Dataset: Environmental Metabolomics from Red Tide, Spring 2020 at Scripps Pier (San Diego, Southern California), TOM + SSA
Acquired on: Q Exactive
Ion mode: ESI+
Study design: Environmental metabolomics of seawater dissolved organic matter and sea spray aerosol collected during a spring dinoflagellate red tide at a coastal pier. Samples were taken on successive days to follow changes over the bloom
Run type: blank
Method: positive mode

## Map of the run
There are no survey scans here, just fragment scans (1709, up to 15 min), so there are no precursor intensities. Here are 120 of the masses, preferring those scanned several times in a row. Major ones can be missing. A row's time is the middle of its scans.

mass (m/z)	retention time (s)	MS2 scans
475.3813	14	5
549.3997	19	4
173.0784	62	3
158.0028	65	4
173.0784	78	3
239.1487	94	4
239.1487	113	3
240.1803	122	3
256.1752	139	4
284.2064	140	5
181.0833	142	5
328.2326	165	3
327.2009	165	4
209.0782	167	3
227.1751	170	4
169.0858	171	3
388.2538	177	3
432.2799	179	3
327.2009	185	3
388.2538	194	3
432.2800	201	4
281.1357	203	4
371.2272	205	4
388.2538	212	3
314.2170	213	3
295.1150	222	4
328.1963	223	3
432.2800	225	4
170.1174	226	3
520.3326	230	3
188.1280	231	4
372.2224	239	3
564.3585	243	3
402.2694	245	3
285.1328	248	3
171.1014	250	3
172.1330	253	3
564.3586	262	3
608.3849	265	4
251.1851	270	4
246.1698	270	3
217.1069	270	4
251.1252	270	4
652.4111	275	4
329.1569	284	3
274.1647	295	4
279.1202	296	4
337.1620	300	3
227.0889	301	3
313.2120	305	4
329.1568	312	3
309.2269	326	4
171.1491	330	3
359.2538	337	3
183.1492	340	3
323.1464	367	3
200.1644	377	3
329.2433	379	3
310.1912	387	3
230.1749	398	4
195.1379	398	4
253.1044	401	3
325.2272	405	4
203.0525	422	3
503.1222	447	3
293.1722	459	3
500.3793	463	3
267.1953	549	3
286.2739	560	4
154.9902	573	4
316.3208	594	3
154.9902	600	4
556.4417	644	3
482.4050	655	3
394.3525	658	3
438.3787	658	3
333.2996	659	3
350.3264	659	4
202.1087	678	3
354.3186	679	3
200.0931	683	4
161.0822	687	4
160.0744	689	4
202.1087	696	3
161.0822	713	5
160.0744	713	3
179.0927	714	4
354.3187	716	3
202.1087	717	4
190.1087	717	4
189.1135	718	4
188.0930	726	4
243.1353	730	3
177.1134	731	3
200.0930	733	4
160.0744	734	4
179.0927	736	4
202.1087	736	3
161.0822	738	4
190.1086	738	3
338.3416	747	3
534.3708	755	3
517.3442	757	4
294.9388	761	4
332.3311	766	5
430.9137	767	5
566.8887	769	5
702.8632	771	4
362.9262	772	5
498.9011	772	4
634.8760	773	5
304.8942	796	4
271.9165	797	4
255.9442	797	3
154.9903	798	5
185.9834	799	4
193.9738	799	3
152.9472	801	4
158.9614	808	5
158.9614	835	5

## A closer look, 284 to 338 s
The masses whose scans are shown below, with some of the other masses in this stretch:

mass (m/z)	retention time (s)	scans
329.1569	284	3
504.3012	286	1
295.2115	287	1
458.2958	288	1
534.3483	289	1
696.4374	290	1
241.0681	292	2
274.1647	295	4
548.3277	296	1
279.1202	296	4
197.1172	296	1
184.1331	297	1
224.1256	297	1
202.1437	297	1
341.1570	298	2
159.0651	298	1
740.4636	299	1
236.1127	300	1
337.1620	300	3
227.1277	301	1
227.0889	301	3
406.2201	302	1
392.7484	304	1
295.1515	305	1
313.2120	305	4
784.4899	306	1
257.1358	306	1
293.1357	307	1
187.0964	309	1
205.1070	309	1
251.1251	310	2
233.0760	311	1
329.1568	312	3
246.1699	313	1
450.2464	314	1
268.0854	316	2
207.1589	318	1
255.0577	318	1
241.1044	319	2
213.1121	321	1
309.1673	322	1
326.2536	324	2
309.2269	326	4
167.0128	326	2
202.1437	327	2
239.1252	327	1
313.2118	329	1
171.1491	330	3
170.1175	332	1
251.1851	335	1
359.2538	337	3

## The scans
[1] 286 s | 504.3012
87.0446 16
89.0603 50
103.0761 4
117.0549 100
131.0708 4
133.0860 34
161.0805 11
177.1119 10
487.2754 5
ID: Likely COC(=O)COCCOCCOCCOCCOCCOCCOCCOCCOCCO (C21H42O12, [M+NH4]+).
Peaks:
- 487.2754: C21H43O12+ loss of NH3
- 177.1119: C8H17O4+
- 161.0805: C7H13O4+
- 133.0860: C6H13O3+
- 131.0708: C6H11O3+
- 117.0549: C5H9O3+
- 89.0603: C4H9O2+
- 87.0446: C4H7O2+
Chance of each structure for C21H42O12 [M+NH4]+:
- COC(=O)COCCOCCOCCOCCOCCOCCOCCOCCOCCO (78%)
- something else (22%)

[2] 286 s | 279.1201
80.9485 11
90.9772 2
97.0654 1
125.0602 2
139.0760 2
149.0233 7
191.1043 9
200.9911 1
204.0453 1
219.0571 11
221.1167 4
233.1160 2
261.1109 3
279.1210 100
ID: Composition C13H20NaO5+; not identified further. A better scan would help confirm this.

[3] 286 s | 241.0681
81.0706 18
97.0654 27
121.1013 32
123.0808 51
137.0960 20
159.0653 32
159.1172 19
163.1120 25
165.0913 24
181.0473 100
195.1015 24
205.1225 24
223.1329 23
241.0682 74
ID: Tentative composition C9H14NaO6+.
Peaks:
- 241.0682: C9H14NaO6+ (precursor)
- 181.0473: C7H10NaO4+ loss of C2H4O2
- 159.0653: C7H11O4+ loss of C2H3NaO2
- 123.0808: C8H11O+
- 97.0654: C6H9O+
- 81.0706: C6H9+
Chance of each structure for C9H14O6 [M+Na]+:
- triacetin, CC(=O)OCC(COC(C)=O)OC(C)=O (25%)
- 3-acetyloxy-2-(acetyloxymethyl)-2-methylpropanoic acid, CC(=O)OCC(C)(COC(C)=O)C(=O)O (11%)
- something else (64%)

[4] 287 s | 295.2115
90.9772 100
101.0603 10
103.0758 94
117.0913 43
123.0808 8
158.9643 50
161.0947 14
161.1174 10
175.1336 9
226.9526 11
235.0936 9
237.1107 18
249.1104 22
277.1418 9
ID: C14H31O6+; most likely C14H30O6 as [M+H]+. No structure assigned.

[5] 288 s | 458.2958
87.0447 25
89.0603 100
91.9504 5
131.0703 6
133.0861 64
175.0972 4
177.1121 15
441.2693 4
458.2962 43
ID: C20H44NO10+; most likely C20H40O10 as [M+NH4]+. No structure assigned.
Peaks:
- 458.2962: C20H44NO10+ (precursor)
- 177.1121: C8H17O4+
- 133.0861: C6H13O3+
- 131.0703: C6H11O3+
- 89.0603: C4H9O2+
- 87.0447: C4H7O2+
Chance of each structure:
- 1,4,7,10,13,16,19,22,25,28-decaoxacyclotriacontane, C1COCCOCCOCCOCCOCCOCCOCCOCCOCCO1 as [M+NH4]+ (15%)
- NCCOCCOCCOCCOCCOCCOCCOCCOCCOCCO as [M+H]+ (11%)
- C=COCCOCCOCCOCCOCCOCCOCCOCCOCCO as [M+NH4]+ (in silico) (8%)
- something else (66%)

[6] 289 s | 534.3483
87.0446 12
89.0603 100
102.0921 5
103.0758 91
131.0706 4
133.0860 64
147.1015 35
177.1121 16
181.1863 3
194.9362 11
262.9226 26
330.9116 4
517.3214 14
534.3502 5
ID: Likely COCCOCCOCCOCCOCCOCCOCCOCCOCCOCCOCCO (C23H48O12, [M+NH4]+).
Peaks:
- 534.3502: C23H52NO12+ (precursor)
- 177.1121: C8H17O4+
- 147.1015: C7H15O3+
- 133.0860: C6H13O3+
- 131.0706: C6H11O3+
- 103.0758: C5H11O2+
- 89.0603: C4H9O2+
- 87.0446: C4H7O2+
Chance of each structure for C23H48O12 [M+NH4]+:
- COCCOCCOCCOCCOCCOCCOCCOCCOCCOCCOCCO (76%)
- something else (24%)

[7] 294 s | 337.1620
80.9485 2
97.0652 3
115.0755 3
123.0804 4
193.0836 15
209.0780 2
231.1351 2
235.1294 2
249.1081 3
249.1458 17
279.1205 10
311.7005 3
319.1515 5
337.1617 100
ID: C16H26NaO6+; most likely C16H26O6 as [M+Na]+. No structure assigned.

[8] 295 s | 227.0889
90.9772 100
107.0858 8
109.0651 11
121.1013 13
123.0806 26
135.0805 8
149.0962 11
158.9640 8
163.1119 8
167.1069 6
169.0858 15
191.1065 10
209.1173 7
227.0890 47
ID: Tentative composition C9H16NaO5+. This spectrum alone may not be enough to confirm it.

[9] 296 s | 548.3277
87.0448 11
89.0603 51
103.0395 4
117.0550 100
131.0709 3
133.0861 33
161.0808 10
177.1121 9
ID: Likely COC(=O)COCCOCCOCCOCCOCCOCCOCCOCCOCCOCCO (C23H46O13, [M+NH4]+). Class: Carboxylic acids and derivatives.
Peaks:
- 177.1121: C8H17O4+
- 161.0808: C7H13O4+
- 133.0861: C6H13O3+
- 117.0550: C5H9O3+
- 89.0603: C4H9O2+
- 87.0448: C4H7O2+
Chance of each structure for C23H46O13 [M+NH4]+:
- COC(=O)COCCOCCOCCOCCOCCOCCOCCOCCOCCOCCO (73%)
- O=C(O)CCOCCOCCOCCOCCOCCOCCOCCOCCOCCOCCO (4%)
- something else (23%)

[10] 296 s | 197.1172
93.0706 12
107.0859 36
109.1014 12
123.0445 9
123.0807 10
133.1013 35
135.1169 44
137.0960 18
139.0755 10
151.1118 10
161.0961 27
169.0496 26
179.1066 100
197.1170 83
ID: Level 2: Loliolide | C11H16O3 | [M+H]+ | CC1(C)CC(O)CC2(C)OC(=O)C=C12.
Peaks:
- 197.1170: C11H17O3+ (precursor)
- 179.1066: C11H15O2+ loss of H2O
- 161.0961: C11H13O+ loss of 2 H2O
- 151.1118: C10H15O+ loss of CH2O2
- 137.0960: C9H13O+ loss of C2H4O2
- 135.1169: C10H15+ loss of CH2O3
- 133.1013: C10H13+ loss of CH2O2 + H2O
- 123.0807: C8H11O+ loss of C3H6O2
- 123.0445: C7H7O2+ loss of C4H10O
- 109.1014: C8H13+ loss of C3H4O3
- 107.0859: C8H11+ loss of C3H6O3
- 93.0706: C7H9+

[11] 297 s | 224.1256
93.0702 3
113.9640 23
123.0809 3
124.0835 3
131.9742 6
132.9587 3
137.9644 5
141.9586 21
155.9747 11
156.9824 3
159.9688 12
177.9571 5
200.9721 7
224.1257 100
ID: Composition C10H19NNaO3+; not identified further. Another ion of the same compound would help confirm this.

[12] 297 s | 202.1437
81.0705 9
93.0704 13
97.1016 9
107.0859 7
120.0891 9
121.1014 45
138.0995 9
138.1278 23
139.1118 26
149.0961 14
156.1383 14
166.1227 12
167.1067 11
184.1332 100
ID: Tentatively 10-amino-10-oxodecanoic acid, NC(=O)CCCCCCCCC(=O)O (C10H19NO3, [M+H]+).
Peaks:
- 184.1332: C10H18NO2+ loss of H2O
- 167.1067: C10H15O2+ loss of H2O + NH3
- 166.1227: C10H16NO+ loss of 2 H2O
- 156.1383: C9H18NO+ loss of CH2O2
- 149.0961: C10H13O+ loss of 2 H2O + NH3
- 139.1118: C9H15O+ loss of CH5NO2
- 138.1278: C9H16N+ loss of CH2O2 + H2O
- 121.1014: C9H13+
- 107.0859: C8H11+
- 97.1016: C7H13+
- 93.0704: C7H9+
- 81.0705: C6H9+
Chance of each structure for C10H19NO3 [M+H]+:
- 10-amino-10-oxodecanoic acid, NC(=O)CCCCCCCCC(=O)O (61%)
- 8-amino-3,6-dimethyl-8-oxooctanoic acid, CC(CCC(C)CC(=O)O)CC(N)=O (8%)
- something else (31%)

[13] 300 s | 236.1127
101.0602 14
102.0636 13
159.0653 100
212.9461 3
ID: Likely triacetin, CC(=O)OCC(COC(C)=O)OC(C)=O (C9H14O6, [M+NH4]+).
Peaks:
- 159.0653: C7H11O4+ loss of C2H7NO2
- 101.0602: C5H9O2+
Chance of each structure for C9H14O6 [M+NH4]+:
- triacetin, CC(=O)OCC(COC(C)=O)OC(C)=O (73%)
- 1,1-diacetyloxypropan-2-yl acetate, CC(=O)OC(C)C(OC(C)=O)OC(C)=O (6%)
- something else (21%)

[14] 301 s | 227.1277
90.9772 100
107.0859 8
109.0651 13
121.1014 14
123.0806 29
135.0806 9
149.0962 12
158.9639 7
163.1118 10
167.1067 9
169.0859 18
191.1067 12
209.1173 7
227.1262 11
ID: C12H19O4+; most likely C12H18O4 as [M+H]+. No structure assigned.
Peaks:
- 227.1262: C12H19O4+ (precursor)
- 209.1173: C12H17O3+ loss of H2O
- 191.1067: C12H15O2+ loss of 2 H2O
- 169.0859: C9H13O3+ loss of C3H6O
- 167.1067: C10H15O2+ loss of C2H4O2
- 163.1118: C11H15O+ loss of CH2O2 + H2O
- 149.0962: C10H13O+ loss of C2H6O3
- 135.0806: C9H11O+ loss of C3H8O3
- 123.0806: C8H11O+
- 121.1014: C9H13+
- 109.0651: C7H9O+
- 107.0859: C8H11+

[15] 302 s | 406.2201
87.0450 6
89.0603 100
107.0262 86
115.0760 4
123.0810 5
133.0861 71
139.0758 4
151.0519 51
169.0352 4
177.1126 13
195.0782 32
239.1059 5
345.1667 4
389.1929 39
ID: Tentatively OCCOCCOCCOCCOCCOCCOCCOCCCl (C16H33ClO8, [M+NH4]+).
Peaks:
- 195.0782: C8H16ClO3+
- 177.1126: C8H17O4+
- 169.0352: C4H9O7+
- 151.0519: C6H12ClO2+
- 133.0861: C6H13O3+
- 123.0810: C8H11O+
- 115.0760: C6H11O2+
- 107.0262: C4H8ClO+
- 89.0603: C4H9O2+
- 87.0450: C4H7O2+
Chance of each structure for C16H33ClO8 [M+NH4]+:
- OCCOCCOCCOCCOCCOCCOCCOCCCl (68%)
- something else (32%)

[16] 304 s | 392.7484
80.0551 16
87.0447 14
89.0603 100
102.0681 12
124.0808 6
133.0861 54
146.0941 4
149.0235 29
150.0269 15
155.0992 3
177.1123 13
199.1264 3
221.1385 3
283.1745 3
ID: Small ions: 149.0235 C8H5O3+, 133.0861 C6H13O3+, 89.0603 C4H9O2+, 87.0447 C4H7O2+. Possible markers: 149.0235 (phthalate), 133.0861 (polyethylene glycol unit), 89.0603 (polyethylene glycol unit).

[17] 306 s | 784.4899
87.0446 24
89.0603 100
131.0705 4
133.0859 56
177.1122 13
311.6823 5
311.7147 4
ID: Likely HO-PEG17-OH, OCCOCCOCCOCCOCCOCCOCCOCCOCCOCCOCCOCCOCCOCCOCCOCCOCCO (C34H70O18, [M+NH4]+).
Peaks:
- 177.1122: C8H17O4+
- 133.0859: C6H13O3+
- 131.0705: C6H11O3+
- 89.0603: C4H9O2+
- 87.0446: C4H7O2+
Chance of each structure for C34H70O18 [M+NH4]+:
- HO-PEG17-OH, OCCOCCOCCOCCOCCOCCOCCOCCOCCOCCOCCOCCOCCOCCOCCOCCOCCO (87%)
- something else (13%)

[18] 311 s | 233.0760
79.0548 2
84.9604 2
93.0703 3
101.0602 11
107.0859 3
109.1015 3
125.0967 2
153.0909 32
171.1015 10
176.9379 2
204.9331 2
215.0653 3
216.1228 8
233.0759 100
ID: Small ions: 107.0859 C8H11+, 101.0602 C5H9O2+, 93.0703 C7H9+, 79.0548 C6H7+.

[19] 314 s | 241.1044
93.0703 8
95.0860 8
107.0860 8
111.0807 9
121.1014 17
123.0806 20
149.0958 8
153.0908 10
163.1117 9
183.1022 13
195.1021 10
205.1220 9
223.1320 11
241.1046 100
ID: Tentative composition C10H18NaO5+. This spectrum alone may not be enough to confirm it.
Peaks:
- 241.1046: C10H18NaO5+ (precursor)
- 183.1022: C10H15O3+
- 153.0908: C9H13O2+
- 149.0958: C10H13O+
- 123.0806: C8H11O+
- 121.1014: C9H13+
- 111.0807: C7H11O+
- 107.0860: C8H11+
- 95.0860: C7H11+
- 93.0703: C7H9+

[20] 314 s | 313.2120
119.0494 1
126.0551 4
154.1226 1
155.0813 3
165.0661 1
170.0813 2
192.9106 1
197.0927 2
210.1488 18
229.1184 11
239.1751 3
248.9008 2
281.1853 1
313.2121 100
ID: C16H29N2O4+; most likely C16H28N2O4 as [M+H]+. No structure assigned.
Peaks:
- 313.2121: C16H29N2O4+ (precursor)
- 229.1184: C10H17N2O4+ loss of C6H12
- 210.1488: C12H20NO2+
- 197.0927: C9H13N2O3+
- 170.0813: C8H12NO3+
- 165.0661: C8H9N2O2+
- 155.0813: C7H11N2O2+
- 154.1226: C9H16NO+
- 126.0551: C6H8NO2+
- 119.0494: C8H7O+

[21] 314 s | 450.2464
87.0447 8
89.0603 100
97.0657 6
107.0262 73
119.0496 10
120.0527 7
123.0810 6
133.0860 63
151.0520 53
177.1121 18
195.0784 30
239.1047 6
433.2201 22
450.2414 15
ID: Likely OCCOCCOCCOCCOCCOCCOCCOCCOCCCl (C18H37ClO9, [M+NH4]+). Class: Organooxygen compounds.
Peaks:
- 433.2201: C18H38ClO9+ loss of NH3
- 239.1047: C10H20ClO4+
- 195.0784: C8H16ClO3+
- 177.1121: C8H17O4+
- 151.0520: C6H12ClO2+
- 133.0860: C6H13O3+
- 123.0810: C8H11O+
- 119.0496: C8H7O+
- 107.0262: C4H8ClO+
- 97.0657: C6H9O+
- 89.0603: C4H9O2+
- 87.0447: C4H7O2+
Chance of each structure for C18H37ClO9 [M+NH4]+:
- OCCOCCOCCOCCOCCOCCOCCOCCOCCCl (76%)
- something else (24%)

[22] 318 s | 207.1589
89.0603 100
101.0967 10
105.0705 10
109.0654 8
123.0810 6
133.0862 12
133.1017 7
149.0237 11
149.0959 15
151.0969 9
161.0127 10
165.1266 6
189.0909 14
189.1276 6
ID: Tentatively Triethylene glycol monobutyl ether, CCCCOCCOCCOCCO or a related isomer (C10H22O4, [M+H]+).
Peaks:
- 151.0969: C6H15O4+ loss of C4H8
- 133.0862: C6H13O3+ loss of C4H10O
- 123.0810: C8H11O+
- 109.0654: C7H9O+
- 105.0705: C8H9+
- 101.0967: C6H13O+
- 89.0603: C4H9O2+

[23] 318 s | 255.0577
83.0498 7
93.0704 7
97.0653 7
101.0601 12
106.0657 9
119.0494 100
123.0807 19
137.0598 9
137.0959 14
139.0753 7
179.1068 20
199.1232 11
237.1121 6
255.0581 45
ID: Small ions: 101.0601 C5H9O2+.

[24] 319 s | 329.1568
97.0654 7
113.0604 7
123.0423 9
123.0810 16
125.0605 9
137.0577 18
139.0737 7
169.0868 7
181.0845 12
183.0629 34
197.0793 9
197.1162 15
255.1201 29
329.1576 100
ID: Tentative composition C14H26NaO7+.
Peaks:
- 329.1576: C14H26NaO7+ (precursor)
- 197.1162: C9H18NaO3+
- 197.0793: C8H14NaO4+
- 183.0629: C7H12NaO4+
- 181.0845: C8H14NaO3+
- 169.0868: C9H13O3+
- 139.0737: C6H12NaO2+
- 137.0577: C6H10NaO2+
- 125.0605: C7H9O2+
- 123.0810: C8H11O+
- 123.0423: C5H8NaO2+
- 113.0604: C6H9O2+
- 97.0654: C6H9O+

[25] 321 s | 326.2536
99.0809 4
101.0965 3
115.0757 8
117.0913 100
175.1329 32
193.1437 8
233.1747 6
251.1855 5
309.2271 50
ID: Tentatively PPG (5), CC(O)COC(C)COC(C)COC(C)COC(C)CO or a related isomer (C15H32O6, [M+NH4]+). Class: Organooxygen compounds.
Peaks:
- 251.1855: C12H27O5+ loss of C3H9NO
- 233.1747: C12H25O4+
- 193.1437: C9H21O4+
- 175.1329: C9H19O3+
- 117.0913: C6H13O2+
- 115.0757: C6H11O2+
- 99.0809: C6H11O+
Chance of each structure for C15H32O6 [M+NH4]+:
- PPG (5), CC(O)COC(C)COC(C)COC(C)COC(C)CO (33%)
- OCCCOCCCOCCCOCCCOCCCO (22%)
- CC(O)COCC(C)OCC(C)OCC(C)OCC(C)O (in silico) (6%)
- CC(O)COC(C)COCC(C)OCC(C)OCC(C)O (4%)
- CC(O)COCC(C)OC(C)COCC(C)OC(C)CO (3%)
- something else (32%)

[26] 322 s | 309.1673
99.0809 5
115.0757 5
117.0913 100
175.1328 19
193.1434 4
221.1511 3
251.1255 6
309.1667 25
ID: Small ions: 117.0913 C6H13O2+, 115.0757 C6H11O2+, 99.0809 C6H11O+.

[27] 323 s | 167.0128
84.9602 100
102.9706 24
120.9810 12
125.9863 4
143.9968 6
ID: Likely inorganic or metal-containing ion.

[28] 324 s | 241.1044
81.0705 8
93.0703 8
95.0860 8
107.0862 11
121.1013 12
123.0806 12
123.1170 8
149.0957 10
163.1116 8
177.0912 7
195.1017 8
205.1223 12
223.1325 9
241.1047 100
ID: Tentative composition C10H18NaO5+.
Peaks:
- 241.1047: C10H18NaO5+ (precursor)
- 149.0957: C10H13O+
- 123.1170: C9H15+
- 123.0806: C8H11O+
- 121.1013: C9H13+
- 107.0862: C8H11+
- 95.0860: C7H11+
- 93.0703: C7H9+
- 81.0705: C6H9+

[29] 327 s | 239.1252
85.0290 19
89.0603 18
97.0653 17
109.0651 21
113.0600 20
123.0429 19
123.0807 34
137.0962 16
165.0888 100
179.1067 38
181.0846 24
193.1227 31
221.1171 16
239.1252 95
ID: C11H20NaO4+; most likely C11H20O4 as [M+Na]+. No structure assigned. A better scan would help confirm this.
Peaks:
- 239.1252: C11H20NaO4+ (precursor)
- 181.0846: C8H14NaO3+ loss of C3H6O
- 179.1067: C11H15O2+
- 165.0888: C8H14NaO2+ loss of C3H6O2
- 137.0962: C9H13O+
- 123.0807: C8H11O+
- 123.0429: C5H8NaO2+
- 113.0600: C6H9O2+
- 109.0651: C7H9O+
- 97.0653: C6H9O+
- 89.0603: C4H9O2+
- 85.0290: C4H5O2+

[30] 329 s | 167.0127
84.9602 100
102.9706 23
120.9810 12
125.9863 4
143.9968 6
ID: Likely inorganic or metal-containing ion.

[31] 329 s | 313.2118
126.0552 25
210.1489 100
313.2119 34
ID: Tentative composition C16H29N2O4+.
Peaks:
- 313.2119: C16H29N2O4+ (precursor)
- 210.1489: C12H20NO2+
- 126.0552: C6H8NO2+

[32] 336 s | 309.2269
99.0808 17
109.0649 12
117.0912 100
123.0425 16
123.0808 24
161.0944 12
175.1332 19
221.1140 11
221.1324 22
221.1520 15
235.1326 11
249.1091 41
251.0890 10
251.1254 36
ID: This mass peaks at the same time as that of scan 25, and the two masses fit one molecule, C15H32O6, as [M+NH4]+ there and [M+H]+ here. The ion is then C15H33O6+.
Peaks:
- 175.1332: C9H19O3+
- 123.0808: C8H11O+
- 117.0912: C6H13O2+
- 109.0649: C7H9O+
- 99.0808: C6H11O+
Chance of each structure for C15H32O6 [M+H]+:
- PPG (5), CC(O)COC(C)COC(C)COC(C)COC(C)CO (21%)
- CC(O)COCC(C)OC(C)COCC(C)OC(C)CO (6%)
- CC(O)COC(C)COCC(C)OCC(C)OCC(C)O (4%)
- something else (69%)

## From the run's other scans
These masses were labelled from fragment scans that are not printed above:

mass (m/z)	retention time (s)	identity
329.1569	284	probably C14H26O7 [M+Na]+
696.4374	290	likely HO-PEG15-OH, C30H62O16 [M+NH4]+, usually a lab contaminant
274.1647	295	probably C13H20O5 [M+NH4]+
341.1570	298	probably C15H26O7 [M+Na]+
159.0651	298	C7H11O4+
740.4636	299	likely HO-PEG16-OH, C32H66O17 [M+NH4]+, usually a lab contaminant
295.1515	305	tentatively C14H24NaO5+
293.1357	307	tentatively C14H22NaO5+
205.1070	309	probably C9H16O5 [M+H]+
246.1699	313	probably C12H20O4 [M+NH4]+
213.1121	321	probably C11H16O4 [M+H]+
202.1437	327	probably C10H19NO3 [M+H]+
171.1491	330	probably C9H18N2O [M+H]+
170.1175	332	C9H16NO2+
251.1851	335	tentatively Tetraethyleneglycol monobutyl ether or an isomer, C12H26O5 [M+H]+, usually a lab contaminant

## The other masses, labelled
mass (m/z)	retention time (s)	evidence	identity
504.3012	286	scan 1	likely COC(=O)COCCOCCOCCOCCOCCOCCOCCOCCOCCO, C21H42O12 [M+NH4]+, usually a lab contaminant
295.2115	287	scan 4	probably C14H30O6 [M+H]+
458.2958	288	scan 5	probably C20H40O10 [M+NH4]+
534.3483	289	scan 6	likely COCCOCCOCCOCCOCCOCCOCCOCCOCCOCCOCCO, C23H48O12 [M+NH4]+, usually a lab contaminant
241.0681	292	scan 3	tentatively C9H14NaO6+
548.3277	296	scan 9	likely COC(=O)COCCOCCOCCOCCOCCOCCOCCOCCOCCOCCO, C23H46O13 [M+NH4]+, usually a lab contaminant
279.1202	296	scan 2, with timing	probably [M+Na]+ of the molecule that gives 274.1647 (C13H20O5)
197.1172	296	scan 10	putatively Loliolide, C11H16O3 [M+H]+
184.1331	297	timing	probably [M+H-H2O]+ of the molecule that gives 202.1437 (tentatively 10-amino-10-oxodecanoic acid)
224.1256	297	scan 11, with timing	probably [M+Na]+ of the molecule that gives 202.1437 (tentatively 10-amino-10-oxodecanoic acid)
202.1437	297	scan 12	tentatively 10-amino-10-oxodecanoic acid, C10H19NO3 [M+H]+
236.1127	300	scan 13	likely triacetin, C9H14O6 [M+NH4]+
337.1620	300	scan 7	probably C16H26O6 [M+Na]+
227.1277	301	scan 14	probably C12H18O4 [M+H]+
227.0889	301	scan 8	tentatively C9H16NaO5+
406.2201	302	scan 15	tentatively OCCOCCOCCOCCOCCOCCOCCOCCCl, C16H33ClO8 [M+NH4]+, usually a lab contaminant
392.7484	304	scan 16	unknown
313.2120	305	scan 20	probably C16H28N2O4 [M+H]+
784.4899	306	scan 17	likely HO-PEG17-OH, C34H70O18 [M+NH4]+, usually a lab contaminant
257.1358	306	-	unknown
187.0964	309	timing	probably [M+H-H2O]+ of the molecule that gives 205.1070 (C9H16O5)
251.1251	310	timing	probably [M+Na]+ of the molecule that gives 246.1699 (C12H20O4)
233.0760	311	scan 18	unknown
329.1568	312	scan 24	tentatively C14H26NaO7+
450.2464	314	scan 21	likely OCCOCCOCCOCCOCCOCCOCCOCCOCCCl, C18H37ClO9 [M+NH4]+, usually a lab contaminant
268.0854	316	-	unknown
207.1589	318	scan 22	tentatively Triethylene glycol monobutyl ether or an isomer, C10H22O4 [M+H]+, usually a lab contaminant
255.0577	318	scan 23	unknown
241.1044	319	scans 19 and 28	tentatively C10H18NaO5+
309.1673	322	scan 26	unknown
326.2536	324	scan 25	tentatively PPG (5) or an isomer, C15H32O6 [M+NH4]+, usually a lab contaminant
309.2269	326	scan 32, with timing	probably [M+H]+ of the molecule that gives 326.2536 (tentatively PPG (5) or an isomer), usually a lab contaminant
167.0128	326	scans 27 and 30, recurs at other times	probably an inorganic or metal-containing ion (perhaps background, or a peak's tail)
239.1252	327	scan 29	probably C11H20O4 [M+Na]+
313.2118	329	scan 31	tentatively C16H29N2O4+
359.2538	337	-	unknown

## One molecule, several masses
- At 295 s, 2 masses probably come from one molecule, C13H20O5: 274.1647 [M+NH4]+ and 279.1202 [M+Na]+.
- At 297 s, 3 masses probably come from one molecule, tentatively 10-amino-10-oxodecanoic acid (C10H19NO3): 202.1437 [M+H]+, 224.1256 [M+Na]+ and 184.1331 [M+H-H2O]+.
- At 309 s, 2 masses probably come from one molecule, C9H16O5: 205.1070 [M+H]+ and 187.0964 [M+H-H2O]+.
- At 313 s, 2 masses probably come from one molecule, C12H20O4: 246.1699 [M+NH4]+ and 251.1251 [M+Na]+.
- At 324 s, 2 masses probably come from one molecule, tentatively PPG (5) or an isomer (C15H32O6), usually a lab contaminant: 326.2536 [M+NH4]+ and 309.2269 [M+H]+.